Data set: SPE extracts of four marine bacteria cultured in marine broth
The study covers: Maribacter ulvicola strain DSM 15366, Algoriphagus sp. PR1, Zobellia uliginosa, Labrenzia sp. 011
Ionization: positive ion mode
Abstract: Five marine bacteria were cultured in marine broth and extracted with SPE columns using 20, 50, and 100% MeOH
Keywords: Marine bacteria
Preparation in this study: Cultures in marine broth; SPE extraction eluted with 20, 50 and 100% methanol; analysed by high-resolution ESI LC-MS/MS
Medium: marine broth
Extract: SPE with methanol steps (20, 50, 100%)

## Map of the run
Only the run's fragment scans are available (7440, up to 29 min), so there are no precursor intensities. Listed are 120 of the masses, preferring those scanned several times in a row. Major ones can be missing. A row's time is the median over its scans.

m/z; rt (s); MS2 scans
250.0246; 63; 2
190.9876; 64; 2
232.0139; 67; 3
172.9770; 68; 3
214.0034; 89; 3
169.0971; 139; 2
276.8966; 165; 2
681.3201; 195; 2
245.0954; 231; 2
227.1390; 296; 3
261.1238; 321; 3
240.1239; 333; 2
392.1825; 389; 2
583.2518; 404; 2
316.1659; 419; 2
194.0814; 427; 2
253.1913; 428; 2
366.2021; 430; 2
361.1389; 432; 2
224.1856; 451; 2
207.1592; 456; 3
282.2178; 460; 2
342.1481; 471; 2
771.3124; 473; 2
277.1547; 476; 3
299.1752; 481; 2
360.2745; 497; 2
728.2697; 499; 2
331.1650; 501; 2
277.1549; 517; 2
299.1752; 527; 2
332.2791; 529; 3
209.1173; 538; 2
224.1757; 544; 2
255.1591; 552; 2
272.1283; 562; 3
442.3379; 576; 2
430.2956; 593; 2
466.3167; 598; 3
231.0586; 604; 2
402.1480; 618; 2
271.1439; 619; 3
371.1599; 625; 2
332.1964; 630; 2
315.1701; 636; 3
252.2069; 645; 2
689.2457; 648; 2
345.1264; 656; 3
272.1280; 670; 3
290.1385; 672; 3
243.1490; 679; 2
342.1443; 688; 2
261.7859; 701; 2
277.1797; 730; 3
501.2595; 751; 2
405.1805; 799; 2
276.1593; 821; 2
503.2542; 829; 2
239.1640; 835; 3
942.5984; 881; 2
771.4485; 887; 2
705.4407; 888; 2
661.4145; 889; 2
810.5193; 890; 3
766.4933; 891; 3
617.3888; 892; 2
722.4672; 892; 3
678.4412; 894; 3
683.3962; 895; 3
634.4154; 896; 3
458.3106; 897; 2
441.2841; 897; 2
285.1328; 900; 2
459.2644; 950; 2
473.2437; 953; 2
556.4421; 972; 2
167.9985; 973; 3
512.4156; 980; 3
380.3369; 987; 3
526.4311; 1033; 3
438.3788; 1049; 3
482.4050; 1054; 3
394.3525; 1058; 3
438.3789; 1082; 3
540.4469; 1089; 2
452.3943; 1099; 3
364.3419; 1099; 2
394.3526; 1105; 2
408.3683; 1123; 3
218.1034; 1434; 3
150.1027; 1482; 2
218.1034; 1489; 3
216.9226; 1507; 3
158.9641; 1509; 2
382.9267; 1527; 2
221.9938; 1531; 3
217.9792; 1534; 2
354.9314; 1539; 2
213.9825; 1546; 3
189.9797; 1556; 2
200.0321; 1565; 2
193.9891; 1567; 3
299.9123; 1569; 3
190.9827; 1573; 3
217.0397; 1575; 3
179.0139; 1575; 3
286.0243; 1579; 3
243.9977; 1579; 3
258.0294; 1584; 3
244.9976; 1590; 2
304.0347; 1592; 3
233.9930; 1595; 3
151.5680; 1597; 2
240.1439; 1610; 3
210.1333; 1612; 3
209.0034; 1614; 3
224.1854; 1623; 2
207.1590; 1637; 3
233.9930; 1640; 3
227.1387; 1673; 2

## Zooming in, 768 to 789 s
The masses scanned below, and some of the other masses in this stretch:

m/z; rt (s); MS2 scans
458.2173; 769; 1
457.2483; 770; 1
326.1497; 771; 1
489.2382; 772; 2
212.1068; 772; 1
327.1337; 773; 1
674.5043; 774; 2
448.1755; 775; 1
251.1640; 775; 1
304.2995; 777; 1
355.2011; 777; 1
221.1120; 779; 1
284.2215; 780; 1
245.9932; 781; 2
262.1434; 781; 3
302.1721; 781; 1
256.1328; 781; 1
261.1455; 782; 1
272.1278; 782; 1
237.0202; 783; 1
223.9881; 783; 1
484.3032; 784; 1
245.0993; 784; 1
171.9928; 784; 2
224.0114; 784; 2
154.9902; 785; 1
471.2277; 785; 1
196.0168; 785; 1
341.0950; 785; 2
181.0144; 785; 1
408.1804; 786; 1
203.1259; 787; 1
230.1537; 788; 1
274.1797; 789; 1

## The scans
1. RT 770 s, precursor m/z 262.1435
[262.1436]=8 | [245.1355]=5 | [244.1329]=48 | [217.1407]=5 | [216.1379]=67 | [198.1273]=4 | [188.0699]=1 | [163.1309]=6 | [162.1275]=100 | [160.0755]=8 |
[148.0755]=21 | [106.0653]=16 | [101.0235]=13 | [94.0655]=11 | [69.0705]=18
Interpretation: C15H20NO3+; most likely C15H19NO3 as [M+H]+. No structure assigned. Likely class: Benzene and substituted derivatives.
Annotated peaks: 69.0705 = C5H9+; 94.0655 = C6H8N+; 101.0235 = C4H5O3+; 106.0653 = C7H8N+; 148.0755 = C9H10NO+; 160.0755 = C10H10NO+; 162.1275 = C11H16N+; 198.1273 = C14H16N+; 216.1379 = C14H18NO+; 244.1329 = C15H18NO2+; 262.1436 = precursor

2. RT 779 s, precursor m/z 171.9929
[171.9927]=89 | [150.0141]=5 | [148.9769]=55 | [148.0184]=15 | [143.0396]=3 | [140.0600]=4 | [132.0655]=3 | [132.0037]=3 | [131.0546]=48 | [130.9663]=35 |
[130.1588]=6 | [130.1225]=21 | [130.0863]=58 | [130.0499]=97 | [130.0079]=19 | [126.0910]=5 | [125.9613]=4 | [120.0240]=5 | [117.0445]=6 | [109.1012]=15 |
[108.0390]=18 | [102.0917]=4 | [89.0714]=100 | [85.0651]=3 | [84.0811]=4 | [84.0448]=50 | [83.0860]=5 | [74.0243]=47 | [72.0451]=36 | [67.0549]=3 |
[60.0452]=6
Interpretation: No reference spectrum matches. Formula: undetermined. Low-mass fragments fit 74.0243 C2H4NO2+.

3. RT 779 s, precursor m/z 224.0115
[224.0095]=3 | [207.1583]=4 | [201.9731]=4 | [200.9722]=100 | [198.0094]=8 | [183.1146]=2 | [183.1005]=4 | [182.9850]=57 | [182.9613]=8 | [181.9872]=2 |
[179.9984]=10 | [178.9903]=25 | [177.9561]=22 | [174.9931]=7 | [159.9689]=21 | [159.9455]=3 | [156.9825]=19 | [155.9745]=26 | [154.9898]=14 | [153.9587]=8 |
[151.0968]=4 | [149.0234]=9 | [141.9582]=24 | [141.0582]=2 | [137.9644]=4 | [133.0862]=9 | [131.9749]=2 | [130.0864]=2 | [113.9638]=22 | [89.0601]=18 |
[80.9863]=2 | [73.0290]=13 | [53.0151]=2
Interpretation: Likely inorganic or metal-containing ion.

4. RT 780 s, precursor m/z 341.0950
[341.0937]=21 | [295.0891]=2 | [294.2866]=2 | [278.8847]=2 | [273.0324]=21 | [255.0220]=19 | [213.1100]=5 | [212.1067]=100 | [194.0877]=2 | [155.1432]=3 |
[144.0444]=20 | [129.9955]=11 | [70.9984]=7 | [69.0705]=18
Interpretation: C18H17N2O3S+; most likely C18H16N2O3S as [M+H]+. No structure assigned.
Ranked candidates for C18H16N2O3S [M+H]+: CC(C)=CCn1cc(C(=O)c2nc(C(=O)O)cs2)c2ccccc21 (in silico) (0.10); other (0.90)
Annotated peaks: 69.0705 = C5H9+; 129.9955 = C4H4NO2S+; 144.0444 = C9H6NO+; 212.1067 = C14H14NO+; 255.0220 = C13H7N2O2S+; 273.0324 = C13H9N2O3S+; 341.0937 = precursor

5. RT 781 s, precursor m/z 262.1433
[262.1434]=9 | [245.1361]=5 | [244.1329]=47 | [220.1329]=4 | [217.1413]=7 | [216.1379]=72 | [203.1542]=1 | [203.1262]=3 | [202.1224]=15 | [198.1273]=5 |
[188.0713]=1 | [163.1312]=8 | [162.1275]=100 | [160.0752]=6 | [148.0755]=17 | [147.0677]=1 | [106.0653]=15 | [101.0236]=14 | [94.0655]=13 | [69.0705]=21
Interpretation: Ion formula C15H20NO3+; adduct and structure open. Likely class: Benzene and substituted derivatives.
Annotated peaks: 69.0705 = C5H9+; 94.0655 = C6H8N+; 101.0236 = C4H5O3+; 106.0653 = C7H8N+; 148.0755 = C9H10NO+; 160.0752 = C10H10NO+; 162.1275 = C11H16N+; 198.1273 = C14H16N+; 202.1224 = C13H16NO+; 216.1379 = C14H18NO+; 244.1329 = C15H18NO2+; 262.1434 = precursor

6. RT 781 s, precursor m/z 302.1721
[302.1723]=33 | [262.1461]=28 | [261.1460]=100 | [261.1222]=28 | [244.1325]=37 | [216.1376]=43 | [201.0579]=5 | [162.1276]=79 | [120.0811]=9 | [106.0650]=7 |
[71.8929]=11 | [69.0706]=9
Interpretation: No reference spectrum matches. Formula: undetermined. Low-mass fragments fit 162.1276 C11H16N+, 120.0811 C8H10N+, 106.0650 C7H8N+, 69.0706 C5H9+.

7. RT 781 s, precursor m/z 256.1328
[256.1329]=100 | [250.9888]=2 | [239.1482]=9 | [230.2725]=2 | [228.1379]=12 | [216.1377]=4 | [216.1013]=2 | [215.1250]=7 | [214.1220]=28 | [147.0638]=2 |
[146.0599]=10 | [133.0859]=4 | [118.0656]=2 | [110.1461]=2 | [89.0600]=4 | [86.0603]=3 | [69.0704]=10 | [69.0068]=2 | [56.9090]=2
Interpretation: C16H18NO2+; most likely C16H17NO2 as [M+H]+. No structure assigned.
Annotated peaks: 69.0704 = C5H9+; 86.0603 = C4H8NO+; 118.0656 = C8H8N+; 146.0599 = C9H8NO+; 214.1220 = C14H16NO+; 216.1013 = C13H14NO2+; 228.1379 = C15H18NO+; 256.1329 = precursor

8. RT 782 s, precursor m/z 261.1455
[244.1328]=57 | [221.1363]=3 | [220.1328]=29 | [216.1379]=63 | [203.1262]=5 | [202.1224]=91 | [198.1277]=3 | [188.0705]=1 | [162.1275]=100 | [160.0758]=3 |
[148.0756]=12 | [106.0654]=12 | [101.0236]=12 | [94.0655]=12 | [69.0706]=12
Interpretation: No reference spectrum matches. Formula: undetermined. Low-mass fragments fit 101.0236 C4H5O3+, 94.0655 C6H8N+, 69.0706 C5H9+.

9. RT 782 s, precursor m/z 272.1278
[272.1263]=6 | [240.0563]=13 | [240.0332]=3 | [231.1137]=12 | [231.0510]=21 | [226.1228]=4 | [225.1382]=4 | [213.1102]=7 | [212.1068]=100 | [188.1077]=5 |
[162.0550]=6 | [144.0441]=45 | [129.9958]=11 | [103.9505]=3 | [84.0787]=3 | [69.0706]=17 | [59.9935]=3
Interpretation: C16H18NO3+; most likely C16H17NO3 as [M+H]+. No structure assigned.
Ranked candidates for C16H17NO3 [M+H]+: methyl 2-[1-(cyclobutylmethyl)indol-3-yl]-2-oxoacetate, COC(=O)C(=O)c1cn(CC2CCC2)c2ccccc12 (0.26); other (0.74)
Annotated peaks: 69.0706 = C5H9+; 144.0441 = C9H6NO+; 162.0550 = C9H8NO2+; 188.1077 = C12H14NO+; 212.1068 = C14H14NO+; 272.1263 = precursor

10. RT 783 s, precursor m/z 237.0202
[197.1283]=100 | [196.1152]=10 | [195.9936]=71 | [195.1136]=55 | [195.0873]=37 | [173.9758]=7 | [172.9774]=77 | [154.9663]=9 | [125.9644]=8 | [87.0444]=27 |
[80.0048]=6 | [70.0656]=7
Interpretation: Likely metal adduct ion.

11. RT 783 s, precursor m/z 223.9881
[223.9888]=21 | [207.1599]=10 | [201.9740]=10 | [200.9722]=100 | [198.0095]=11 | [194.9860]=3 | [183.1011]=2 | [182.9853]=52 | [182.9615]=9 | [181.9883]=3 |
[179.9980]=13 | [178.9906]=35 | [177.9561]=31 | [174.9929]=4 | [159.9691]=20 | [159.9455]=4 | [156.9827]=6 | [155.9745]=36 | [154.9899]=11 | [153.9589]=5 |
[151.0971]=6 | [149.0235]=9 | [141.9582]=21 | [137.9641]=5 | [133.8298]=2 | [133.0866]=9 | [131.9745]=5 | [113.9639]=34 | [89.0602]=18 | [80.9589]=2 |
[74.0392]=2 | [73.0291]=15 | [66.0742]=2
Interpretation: Likely inorganic or metal-containing ion.

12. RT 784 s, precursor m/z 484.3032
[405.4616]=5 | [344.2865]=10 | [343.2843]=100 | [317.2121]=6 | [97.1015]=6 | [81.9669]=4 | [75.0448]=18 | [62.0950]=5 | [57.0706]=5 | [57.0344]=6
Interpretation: Ion formula C22H47NO8P+; adduct and structure open. Likely class: Glycerophospholipids.
Annotated peaks: 57.0344 = C3H5O+; 57.0706 = C4H9+; 75.0448 = C3H7O2+; 97.1015 = C7H13+; 317.2121 = C20H29O3+; 343.2843 = C20H39O4+

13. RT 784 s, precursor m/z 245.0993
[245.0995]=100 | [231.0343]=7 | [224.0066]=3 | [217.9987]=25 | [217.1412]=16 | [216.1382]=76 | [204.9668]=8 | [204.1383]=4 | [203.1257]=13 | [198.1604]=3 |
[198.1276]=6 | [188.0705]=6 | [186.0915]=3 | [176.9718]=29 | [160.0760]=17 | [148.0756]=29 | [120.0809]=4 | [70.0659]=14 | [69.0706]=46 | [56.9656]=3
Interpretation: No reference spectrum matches. Formula: undetermined. Low-mass fragments fit 120.0809 C8H10N+, 69.0706 C5H9+.

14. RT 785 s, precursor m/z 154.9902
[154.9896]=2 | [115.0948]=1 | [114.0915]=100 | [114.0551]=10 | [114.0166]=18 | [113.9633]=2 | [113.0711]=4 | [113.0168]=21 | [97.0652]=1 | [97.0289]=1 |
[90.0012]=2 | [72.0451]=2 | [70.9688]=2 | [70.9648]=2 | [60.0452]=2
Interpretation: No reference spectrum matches. Formula: undetermined.

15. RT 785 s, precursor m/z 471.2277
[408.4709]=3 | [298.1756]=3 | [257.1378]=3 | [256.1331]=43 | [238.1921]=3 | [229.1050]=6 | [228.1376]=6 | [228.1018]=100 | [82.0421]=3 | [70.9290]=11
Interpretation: Tentative composition C29H31N2O4+.
Annotated peaks: 228.1018 = C14H14NO2+; 228.1376 = C15H18NO+; 256.1331 = C16H18NO2+

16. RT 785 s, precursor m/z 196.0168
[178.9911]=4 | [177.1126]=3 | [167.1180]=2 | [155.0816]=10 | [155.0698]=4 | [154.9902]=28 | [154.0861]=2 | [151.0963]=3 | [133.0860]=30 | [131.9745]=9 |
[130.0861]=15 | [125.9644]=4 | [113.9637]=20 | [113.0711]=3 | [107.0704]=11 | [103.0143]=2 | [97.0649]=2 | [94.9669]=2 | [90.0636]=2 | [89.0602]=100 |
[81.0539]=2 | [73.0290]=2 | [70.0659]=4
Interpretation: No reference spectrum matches. Formula: undetermined.

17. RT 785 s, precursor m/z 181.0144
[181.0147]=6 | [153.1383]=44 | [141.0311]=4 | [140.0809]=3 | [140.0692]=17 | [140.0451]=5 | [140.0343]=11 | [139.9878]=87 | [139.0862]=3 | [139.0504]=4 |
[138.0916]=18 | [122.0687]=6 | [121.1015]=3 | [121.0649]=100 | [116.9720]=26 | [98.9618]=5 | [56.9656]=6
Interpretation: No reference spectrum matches. Formula: undetermined.

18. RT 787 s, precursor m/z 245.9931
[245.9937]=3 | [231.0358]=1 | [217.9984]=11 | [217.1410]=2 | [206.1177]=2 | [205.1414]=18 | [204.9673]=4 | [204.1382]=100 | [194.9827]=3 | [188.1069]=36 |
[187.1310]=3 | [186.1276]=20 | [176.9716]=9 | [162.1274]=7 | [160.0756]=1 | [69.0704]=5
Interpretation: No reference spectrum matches. Formula: undetermined. Losses from the precursor: CO to 217.9984.

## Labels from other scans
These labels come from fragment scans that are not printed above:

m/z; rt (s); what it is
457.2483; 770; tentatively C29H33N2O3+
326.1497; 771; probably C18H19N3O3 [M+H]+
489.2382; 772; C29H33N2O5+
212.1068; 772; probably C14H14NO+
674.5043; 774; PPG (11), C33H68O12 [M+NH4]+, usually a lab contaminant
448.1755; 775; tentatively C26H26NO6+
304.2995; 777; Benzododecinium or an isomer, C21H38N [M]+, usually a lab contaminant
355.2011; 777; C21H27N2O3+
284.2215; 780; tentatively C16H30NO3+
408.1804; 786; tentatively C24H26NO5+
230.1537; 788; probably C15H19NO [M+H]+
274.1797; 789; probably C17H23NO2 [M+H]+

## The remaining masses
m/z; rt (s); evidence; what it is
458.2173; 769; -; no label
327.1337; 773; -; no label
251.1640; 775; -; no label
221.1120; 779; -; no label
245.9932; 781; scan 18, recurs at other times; no label (perhaps background, or a peak's tail)
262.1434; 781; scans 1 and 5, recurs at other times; probably C15H19NO3 [M+H]+ (perhaps background, or a peak's tail)
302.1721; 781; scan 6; no label
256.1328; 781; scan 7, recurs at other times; probably C16H17NO2 [M+H]+ (perhaps background, or a peak's tail)
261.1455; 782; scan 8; no label
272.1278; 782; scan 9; probably C16H17NO3 [M+H]+
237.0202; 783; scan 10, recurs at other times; probably a metal adduct ion (perhaps background, or a peak's tail)
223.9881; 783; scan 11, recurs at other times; probably an inorganic or metal-containing ion (perhaps background, or a peak's tail)
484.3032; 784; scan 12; C22H47NO8P+
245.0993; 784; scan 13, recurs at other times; no label (perhaps background, or a peak's tail)
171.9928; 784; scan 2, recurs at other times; no label (perhaps background, or a peak's tail)
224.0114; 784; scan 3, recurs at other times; probably an inorganic or metal-containing ion (perhaps background, or a peak's tail)
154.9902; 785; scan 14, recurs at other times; no label (perhaps background, or a peak's tail)
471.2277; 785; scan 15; tentatively C29H31N2O4+
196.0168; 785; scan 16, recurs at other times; no label (perhaps background, or a peak's tail)
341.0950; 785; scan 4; probably C18H16N2O3S [M+H]+
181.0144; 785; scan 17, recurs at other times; no label (perhaps background, or a peak's tail)
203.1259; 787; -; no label